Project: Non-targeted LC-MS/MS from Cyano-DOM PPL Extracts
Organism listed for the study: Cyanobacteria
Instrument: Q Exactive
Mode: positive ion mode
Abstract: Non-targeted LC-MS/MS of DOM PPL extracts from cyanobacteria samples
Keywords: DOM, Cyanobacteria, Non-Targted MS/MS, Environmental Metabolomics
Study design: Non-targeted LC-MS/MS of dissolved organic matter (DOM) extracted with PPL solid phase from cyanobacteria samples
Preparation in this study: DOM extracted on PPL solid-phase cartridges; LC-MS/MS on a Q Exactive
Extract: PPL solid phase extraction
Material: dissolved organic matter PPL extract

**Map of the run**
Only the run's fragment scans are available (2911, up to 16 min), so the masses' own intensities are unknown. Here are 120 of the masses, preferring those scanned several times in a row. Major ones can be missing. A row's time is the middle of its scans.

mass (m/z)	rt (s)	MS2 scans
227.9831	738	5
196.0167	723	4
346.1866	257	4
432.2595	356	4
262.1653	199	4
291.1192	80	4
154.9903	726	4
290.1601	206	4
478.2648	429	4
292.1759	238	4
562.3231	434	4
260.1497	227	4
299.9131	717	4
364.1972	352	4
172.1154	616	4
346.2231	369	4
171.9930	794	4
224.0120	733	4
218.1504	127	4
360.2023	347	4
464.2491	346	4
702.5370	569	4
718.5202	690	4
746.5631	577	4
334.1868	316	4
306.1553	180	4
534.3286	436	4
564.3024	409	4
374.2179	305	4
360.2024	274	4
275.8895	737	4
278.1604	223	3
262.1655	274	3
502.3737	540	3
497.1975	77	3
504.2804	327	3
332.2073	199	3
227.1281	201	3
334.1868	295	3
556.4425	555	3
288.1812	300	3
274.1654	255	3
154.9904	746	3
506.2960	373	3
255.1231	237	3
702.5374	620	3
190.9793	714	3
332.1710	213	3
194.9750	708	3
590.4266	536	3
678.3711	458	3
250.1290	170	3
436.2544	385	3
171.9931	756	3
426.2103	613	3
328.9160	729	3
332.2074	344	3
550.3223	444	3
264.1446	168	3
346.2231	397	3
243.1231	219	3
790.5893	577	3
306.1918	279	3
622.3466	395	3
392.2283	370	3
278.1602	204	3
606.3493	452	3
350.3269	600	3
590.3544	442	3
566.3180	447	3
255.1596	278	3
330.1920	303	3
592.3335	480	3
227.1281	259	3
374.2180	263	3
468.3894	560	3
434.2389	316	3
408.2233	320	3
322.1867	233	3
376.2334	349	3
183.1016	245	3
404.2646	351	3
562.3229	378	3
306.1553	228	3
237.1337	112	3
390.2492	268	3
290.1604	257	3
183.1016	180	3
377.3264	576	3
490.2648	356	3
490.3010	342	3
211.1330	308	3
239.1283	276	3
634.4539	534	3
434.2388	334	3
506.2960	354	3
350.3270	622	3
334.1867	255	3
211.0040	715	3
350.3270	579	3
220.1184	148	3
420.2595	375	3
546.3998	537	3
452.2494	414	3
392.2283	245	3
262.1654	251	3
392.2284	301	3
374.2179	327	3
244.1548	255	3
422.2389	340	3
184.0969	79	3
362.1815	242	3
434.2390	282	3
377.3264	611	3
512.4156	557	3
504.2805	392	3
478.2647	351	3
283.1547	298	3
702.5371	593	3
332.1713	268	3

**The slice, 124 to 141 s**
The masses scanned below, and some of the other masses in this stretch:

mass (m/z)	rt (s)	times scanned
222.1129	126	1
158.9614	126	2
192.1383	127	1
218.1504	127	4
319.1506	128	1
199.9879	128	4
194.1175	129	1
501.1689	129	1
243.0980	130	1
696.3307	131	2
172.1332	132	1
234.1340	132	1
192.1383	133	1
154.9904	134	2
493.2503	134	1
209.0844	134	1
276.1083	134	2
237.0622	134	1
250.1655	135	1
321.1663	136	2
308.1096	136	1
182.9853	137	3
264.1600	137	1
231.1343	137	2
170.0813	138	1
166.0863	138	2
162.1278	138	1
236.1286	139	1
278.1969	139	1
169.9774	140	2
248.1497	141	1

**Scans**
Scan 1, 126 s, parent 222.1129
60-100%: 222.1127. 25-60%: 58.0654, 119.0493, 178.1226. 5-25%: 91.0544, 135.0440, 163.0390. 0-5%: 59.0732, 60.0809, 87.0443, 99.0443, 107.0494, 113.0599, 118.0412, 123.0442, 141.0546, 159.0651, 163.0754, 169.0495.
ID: Composition C12H16NO3+; not identified further. Estimated probability 1.00.
Assigned peaks: 58.0654 C3H8N+; 91.0544 C7H7+; 99.0443 C5H7O2+; 119.0493 C8H7O+; 135.0440 C8H7O2+; 141.0546 C7H9O3+; 163.0390 C9H7O3+; 163.0754 C10H11O2+; 178.1226 C11H16NO+; 222.1127 precursor
Chance of each structure for C12H16NO3 [M]+: 9% C[N+](C)(C)CC(=O)c1ccc(C(=O)O)cc1 (in silico); 7% C[N+](C)(C)C(C(=O)O)C(=O)c1ccccc1 (in silico); 84% something else

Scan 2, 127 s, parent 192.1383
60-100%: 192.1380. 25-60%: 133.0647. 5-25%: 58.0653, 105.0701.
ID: Composition C12H18NO+; not identified further. Estimated probability 0.91.
Assigned peaks: 58.0653 C3H8N+; 105.0701 C8H9+; 133.0647 C9H9O+; 192.1380 precursor

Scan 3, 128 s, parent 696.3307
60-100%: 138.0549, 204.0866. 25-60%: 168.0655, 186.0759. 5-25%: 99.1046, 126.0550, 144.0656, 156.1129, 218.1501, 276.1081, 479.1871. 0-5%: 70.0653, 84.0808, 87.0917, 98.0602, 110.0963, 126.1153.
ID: Tentative composition C28H50N5O15+. Estimated probability 0.64.
Assigned peaks: 84.0808 C5H10N+; 126.0550 C6H8NO2+; 138.0549 C7H8NO2+; 144.0656 C6H10NO3+; 156.1129 C7H14N3O+; 168.0655 C8H10NO3+; 186.0759 C8H12NO4+; 204.0866 C8H14NO5+; 218.1501 C9H20N3O3+

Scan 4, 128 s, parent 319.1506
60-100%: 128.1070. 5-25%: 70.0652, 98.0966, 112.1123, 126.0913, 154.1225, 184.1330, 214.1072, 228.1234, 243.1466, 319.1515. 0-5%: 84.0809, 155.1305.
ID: Tentative composition C13H23N2O7+. Estimated probability 0.51.
Assigned peaks: 70.0652 C4H8N+; 98.0966 C6H12N+; 112.1123 C7H14N+; 126.0913 C7H12NO+; 128.1070 C7H14NO+; 154.1225 C9H16NO+; 184.1330 C10H18NO2+; 214.1072 C10H16NO4+; 228.1234 C11H18NO4+; 319.1515 precursor

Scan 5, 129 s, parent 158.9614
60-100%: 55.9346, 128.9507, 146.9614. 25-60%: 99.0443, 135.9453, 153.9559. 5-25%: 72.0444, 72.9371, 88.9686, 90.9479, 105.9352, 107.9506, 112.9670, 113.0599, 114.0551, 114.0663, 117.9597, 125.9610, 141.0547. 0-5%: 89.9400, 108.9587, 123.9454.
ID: Likely salt cluster ion. Estimated probability 0.80.

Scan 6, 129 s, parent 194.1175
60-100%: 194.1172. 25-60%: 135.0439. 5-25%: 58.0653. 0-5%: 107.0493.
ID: Tentatively (4-carboxyphenyl)methyl-trimethylazanium, C[N+](C)(C)Cc1ccc(C(=O)O)cc1 or a related isomer (C11H16NO2, [M]+). Estimated probability 0.52.
Assigned peaks: 58.0653 C3H8N+; 107.0493 C7H7O+; 135.0439 C8H7O2+; 194.1172 precursor
Chance of each structure for C11H16NO2 [M]+: 35% (4-carboxyphenyl)methyl-trimethylazanium, C[N+](C)(C)Cc1ccc(C(=O)O)cc1; 6% (3-carboxyphenyl)methyl-trimethylazanium, C[N+](C)(C)Cc1cccc(C(=O)O)c1; 59% something else

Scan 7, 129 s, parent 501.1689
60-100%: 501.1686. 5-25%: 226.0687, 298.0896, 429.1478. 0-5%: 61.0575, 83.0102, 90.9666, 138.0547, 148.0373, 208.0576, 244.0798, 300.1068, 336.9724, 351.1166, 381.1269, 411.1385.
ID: [M+Na]+ of C19H30N2O12, probably (NAG)(anNAM)-None, CC(=O)NC1C(OC2C3COC(O3)C(NC(C)=O)C2OC(C)C(=O)O)OC(CO)C(O)C1O. Estimated probability 0.77.
Assigned peaks: 138.0547 C7H8NO2+; 148.0373 C6H7NNaO2+; 208.0576 C8H11NNaO4+; 226.0687 C8H13NNaO5+; 244.0798 C8H15NNaO6+; 298.0896 C11H17NNaO7+; 501.1686 precursor
Chance of each structure for C19H30N2O12 [M+Na]+: 77% (NAG)(anNAM)-None, CC(=O)NC1C(OC2C3COC(O3)C(NC(C)=O)C2OC(C)C(=O)O)OC(CO)C(O)C1O; 23% something else

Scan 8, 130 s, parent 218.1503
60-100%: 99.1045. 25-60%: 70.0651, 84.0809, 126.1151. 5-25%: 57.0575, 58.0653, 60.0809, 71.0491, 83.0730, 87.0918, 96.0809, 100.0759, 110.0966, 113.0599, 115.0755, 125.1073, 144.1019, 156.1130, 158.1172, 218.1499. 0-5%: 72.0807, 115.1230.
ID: Tentative composition C9H20N3O3+. Estimated probability 0.55.
Assigned peaks: 58.0653 C3H8N+; 60.0809 C3H10N+; 70.0651 C4H8N+; 71.0491 C4H7O+; 72.0807 C4H10N+; 84.0809 C5H10N+; 87.0918 C4H11N2+; 96.0809 C6H10N+; 100.0759 C5H10NO+; 110.0966 C7H12N+; 113.0599 C6H9O2+; 115.0755 C6H11O2+; 115.1230 C6H15N2+; 125.1073 C7H13N2+; 144.1019 C7H14NO2+; 156.1130 C7H14N3O+; 218.1499 precursor

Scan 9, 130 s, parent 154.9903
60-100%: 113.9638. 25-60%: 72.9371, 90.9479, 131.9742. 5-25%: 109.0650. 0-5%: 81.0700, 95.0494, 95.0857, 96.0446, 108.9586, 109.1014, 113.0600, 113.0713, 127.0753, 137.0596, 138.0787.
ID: Likely inorganic or metal-containing ion. Estimated probability 0.80.

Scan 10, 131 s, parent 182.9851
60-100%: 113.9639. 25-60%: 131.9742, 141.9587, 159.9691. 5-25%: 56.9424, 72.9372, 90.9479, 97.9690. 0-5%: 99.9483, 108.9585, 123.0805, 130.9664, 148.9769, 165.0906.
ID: Likely inorganic or metal-containing ion. Estimated probability 0.80.

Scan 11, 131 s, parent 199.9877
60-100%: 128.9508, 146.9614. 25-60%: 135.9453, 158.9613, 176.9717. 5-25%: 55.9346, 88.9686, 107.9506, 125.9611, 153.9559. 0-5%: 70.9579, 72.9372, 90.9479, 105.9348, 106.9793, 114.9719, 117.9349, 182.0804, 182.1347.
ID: Likely inorganic or metal-containing ion. Estimated probability 0.80.

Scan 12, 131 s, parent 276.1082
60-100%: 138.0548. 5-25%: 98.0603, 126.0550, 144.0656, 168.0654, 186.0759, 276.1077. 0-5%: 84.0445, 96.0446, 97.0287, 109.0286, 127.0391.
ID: [M+H-H2O]+ of C11H19NO8, probably N-Acetylmuramic Acid, CC(=O)NC1C(O)OC(CO)C(O)C1OC(C)C(=O)O. Estimated probability 0.77. Likely class: Organooxygen compounds.
Assigned peaks: 84.0445 C4H6NO+; 96.0446 C5H6NO+; 98.0603 C5H8NO+; 126.0550 C6H8NO2+; 138.0548 C7H8NO2+; 144.0656 C6H10NO3+; 168.0654 C8H10NO3+; 186.0759 C8H12NO4+; 276.1077 precursor
Chance of each structure: 77% N-Acetylmuramic Acid, CC(=O)NC1C(O)OC(CO)C(O)C1OC(C)C(=O)O as [M+H-H2O]+; 13% CC(O)=NC1C2OCC(O2)C(O)C1OC(C)C(=O)O as [M+H]+; 10% something else

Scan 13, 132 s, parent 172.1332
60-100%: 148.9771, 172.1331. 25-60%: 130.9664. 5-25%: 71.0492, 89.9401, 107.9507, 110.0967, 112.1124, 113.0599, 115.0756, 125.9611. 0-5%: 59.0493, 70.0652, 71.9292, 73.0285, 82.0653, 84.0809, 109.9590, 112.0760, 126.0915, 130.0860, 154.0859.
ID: Ion C9H18NO2+, likely [M+H]+ of C9H17NO2; structure open. Some main peaks are unassigned, so the spectrum may be mixed.

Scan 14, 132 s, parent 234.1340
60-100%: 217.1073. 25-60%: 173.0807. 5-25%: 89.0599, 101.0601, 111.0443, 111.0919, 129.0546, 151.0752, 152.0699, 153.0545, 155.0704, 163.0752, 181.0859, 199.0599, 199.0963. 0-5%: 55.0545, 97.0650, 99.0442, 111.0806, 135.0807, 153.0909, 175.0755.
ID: Composition C10H20NO5+; not identified further. Estimated probability 1.00.
Assigned peaks: 89.0599 C4H9O2+; 101.0601 C5H9O2+; 111.0443 C6H7O2+; 129.0546 C6H9O3+; 151.0752 C9H11O2+; 152.0699 C8H10NO2+; 153.0545 C8H9O3+; 155.0704 C8H11O3+; 163.0752 C10H11O2+; 173.0807 C8H13O4+; 181.0859 C10H13O3+; 199.0963 C10H15O4+; 217.1073 C10H17O5+

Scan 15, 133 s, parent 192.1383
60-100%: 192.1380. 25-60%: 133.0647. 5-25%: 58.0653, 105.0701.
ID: Composition C12H18NO+; not identified further. Estimated probability 0.91.
Assigned peaks: 58.0653 C3H8N+; 105.0701 C8H9+; 133.0647 C9H9O+; 192.1380 precursor

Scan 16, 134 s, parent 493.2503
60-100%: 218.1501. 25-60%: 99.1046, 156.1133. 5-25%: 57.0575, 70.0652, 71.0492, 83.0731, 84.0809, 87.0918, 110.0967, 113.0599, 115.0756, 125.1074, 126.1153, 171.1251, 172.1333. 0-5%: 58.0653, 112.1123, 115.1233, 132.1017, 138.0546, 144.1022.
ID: Fragments with one fitting formula: 125.1074 C7H13N2+, 110.0967 C7H12N+, 87.0918 C4H11N2+, 84.0809 C5H10N+, 70.0652 C4H8N+.

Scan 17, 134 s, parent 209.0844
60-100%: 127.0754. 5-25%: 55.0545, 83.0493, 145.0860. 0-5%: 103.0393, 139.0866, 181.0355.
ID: Candidate ion formulas, none certain: C8H17O4S+, score 0.80. Top candidate: [M+H]+ of C8H16O4S. Under C8H17O4S+: fragment formulas: 145.0860 C7H13O3+, 127.0754 C7H11O2+, 83.0493 C5H7O+, 55.0545 C4H7+.

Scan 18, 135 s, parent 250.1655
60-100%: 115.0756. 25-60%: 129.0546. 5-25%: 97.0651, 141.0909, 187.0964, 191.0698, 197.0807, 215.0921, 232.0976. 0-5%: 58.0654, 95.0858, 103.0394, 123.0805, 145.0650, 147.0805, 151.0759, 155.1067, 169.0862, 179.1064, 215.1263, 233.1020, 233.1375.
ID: Ion C11H24NO5+, likely [M+NH4]+ of C11H20O5; structure open. Estimated probability 0.83.
Assigned peaks: 97.0651 C6H9O+; 103.0394 C4H7O3+; 115.0756 C6H11O2+; 129.0546 C6H9O3+; 141.0909 C8H13O2+; 147.0805 C10H11O+; 169.0862 C9H13O3+; 179.1064 C11H15O2+; 187.0964 C9H15O4+

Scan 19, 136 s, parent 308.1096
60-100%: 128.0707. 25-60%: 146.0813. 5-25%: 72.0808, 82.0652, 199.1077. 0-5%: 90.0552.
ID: Candidate ion formulas, none certain: C10H18N3O8+, score 0.72. Top candidate: [M+H]+ of C10H17N3O8. Under C10H18N3O8+: peaks explained: 199.1077 C9H15N2O3+, 146.0813 C6H12NO3+, 128.0707 C6H10NO2+, 82.0652 C5H8N+, 72.0808 C4H10N+.

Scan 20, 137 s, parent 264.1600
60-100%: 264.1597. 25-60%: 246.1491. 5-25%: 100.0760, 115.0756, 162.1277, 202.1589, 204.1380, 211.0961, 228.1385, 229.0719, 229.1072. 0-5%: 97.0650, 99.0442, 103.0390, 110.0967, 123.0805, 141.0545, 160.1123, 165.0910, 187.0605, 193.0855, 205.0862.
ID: Tentative composition C15H22NO3+. Estimated probability 0.83.
Assigned peaks: 97.0650 C6H9O+; 99.0442 C5H7O2+; 100.0760 C5H10NO+; 103.0390 C4H7O3+; 110.0967 C7H12N+; 115.0756 C6H11O2+; 141.0545 C7H9O3+; 160.1123 C11H14N+; 162.1277 C11H16N+; 165.0910 C10H13O2+; 193.0855 C11H13O3+; 202.1589 C14H20N+; 204.1380 C13H18NO+; 205.0862 C12H13O3+; 228.1385 C15H18NO+; 246.1491 C15H20NO2+; 264.1597 precursor

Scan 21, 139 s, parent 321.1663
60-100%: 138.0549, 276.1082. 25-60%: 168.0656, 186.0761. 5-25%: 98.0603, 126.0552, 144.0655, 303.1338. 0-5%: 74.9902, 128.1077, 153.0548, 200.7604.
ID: Composition C13H25N2O7+; not identified further. Estimated probability 1.00. Likely class: Organooxygen compounds.
Assigned peaks: 98.0603 C5H8NO+; 126.0552 C6H8NO2+; 138.0549 C7H8NO2+; 144.0655 C6H10NO3+; 168.0656 C8H10NO3+; 186.0761 C8H12NO4+; 276.1082 C11H18NO7+

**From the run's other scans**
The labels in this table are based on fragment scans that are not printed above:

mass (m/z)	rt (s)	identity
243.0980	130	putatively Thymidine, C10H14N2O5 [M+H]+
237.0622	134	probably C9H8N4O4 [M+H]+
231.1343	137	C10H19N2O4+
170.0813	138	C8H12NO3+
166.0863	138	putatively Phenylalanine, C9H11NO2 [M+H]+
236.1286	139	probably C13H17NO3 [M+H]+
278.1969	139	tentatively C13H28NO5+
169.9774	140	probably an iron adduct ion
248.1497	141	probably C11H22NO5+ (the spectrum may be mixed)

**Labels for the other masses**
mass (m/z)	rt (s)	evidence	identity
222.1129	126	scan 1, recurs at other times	C12H16NO3+ (perhaps background, or a peak's tail)
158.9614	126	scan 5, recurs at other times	probably a salt cluster ion (perhaps background, or a peak's tail)
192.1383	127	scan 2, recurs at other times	C12H18NO+ (perhaps background, or a peak's tail)
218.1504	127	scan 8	tentatively C9H20N3O3+
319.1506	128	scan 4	tentatively C13H23N2O7+
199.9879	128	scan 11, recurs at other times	probably an inorganic or metal-containing ion (perhaps background, or a peak's tail)
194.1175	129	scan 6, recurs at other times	tentatively (4-carboxyphenyl)methyl-trimethylazanium or an isomer, C11H16NO2 [M]+, usually a lab contaminant (perhaps background, or a peak's tail)
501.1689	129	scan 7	likely (NAG)(anNAM)-None, C19H30N2O12 [M+Na]+
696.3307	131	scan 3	tentatively C28H50N5O15+
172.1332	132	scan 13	probably C9H17NO2 [M+H]+ (the spectrum may be mixed)
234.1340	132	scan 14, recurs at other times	C10H20NO5+ (perhaps background, or a peak's tail)
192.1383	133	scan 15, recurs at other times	C12H18NO+ (perhaps background, or a peak's tail)
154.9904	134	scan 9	probably an inorganic or metal-containing ion
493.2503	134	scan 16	unassigned
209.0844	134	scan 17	unassigned
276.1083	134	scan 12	likely N-Acetylmuramic Acid, C11H19NO8 [M+H-H2O]+
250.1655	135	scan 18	probably C11H20O5 [M+NH4]+
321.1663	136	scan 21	C13H25N2O7+
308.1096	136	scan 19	unassigned
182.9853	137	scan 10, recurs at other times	probably an inorganic or metal-containing ion (perhaps background, or a peak's tail)
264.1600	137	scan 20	tentatively C15H22NO3+
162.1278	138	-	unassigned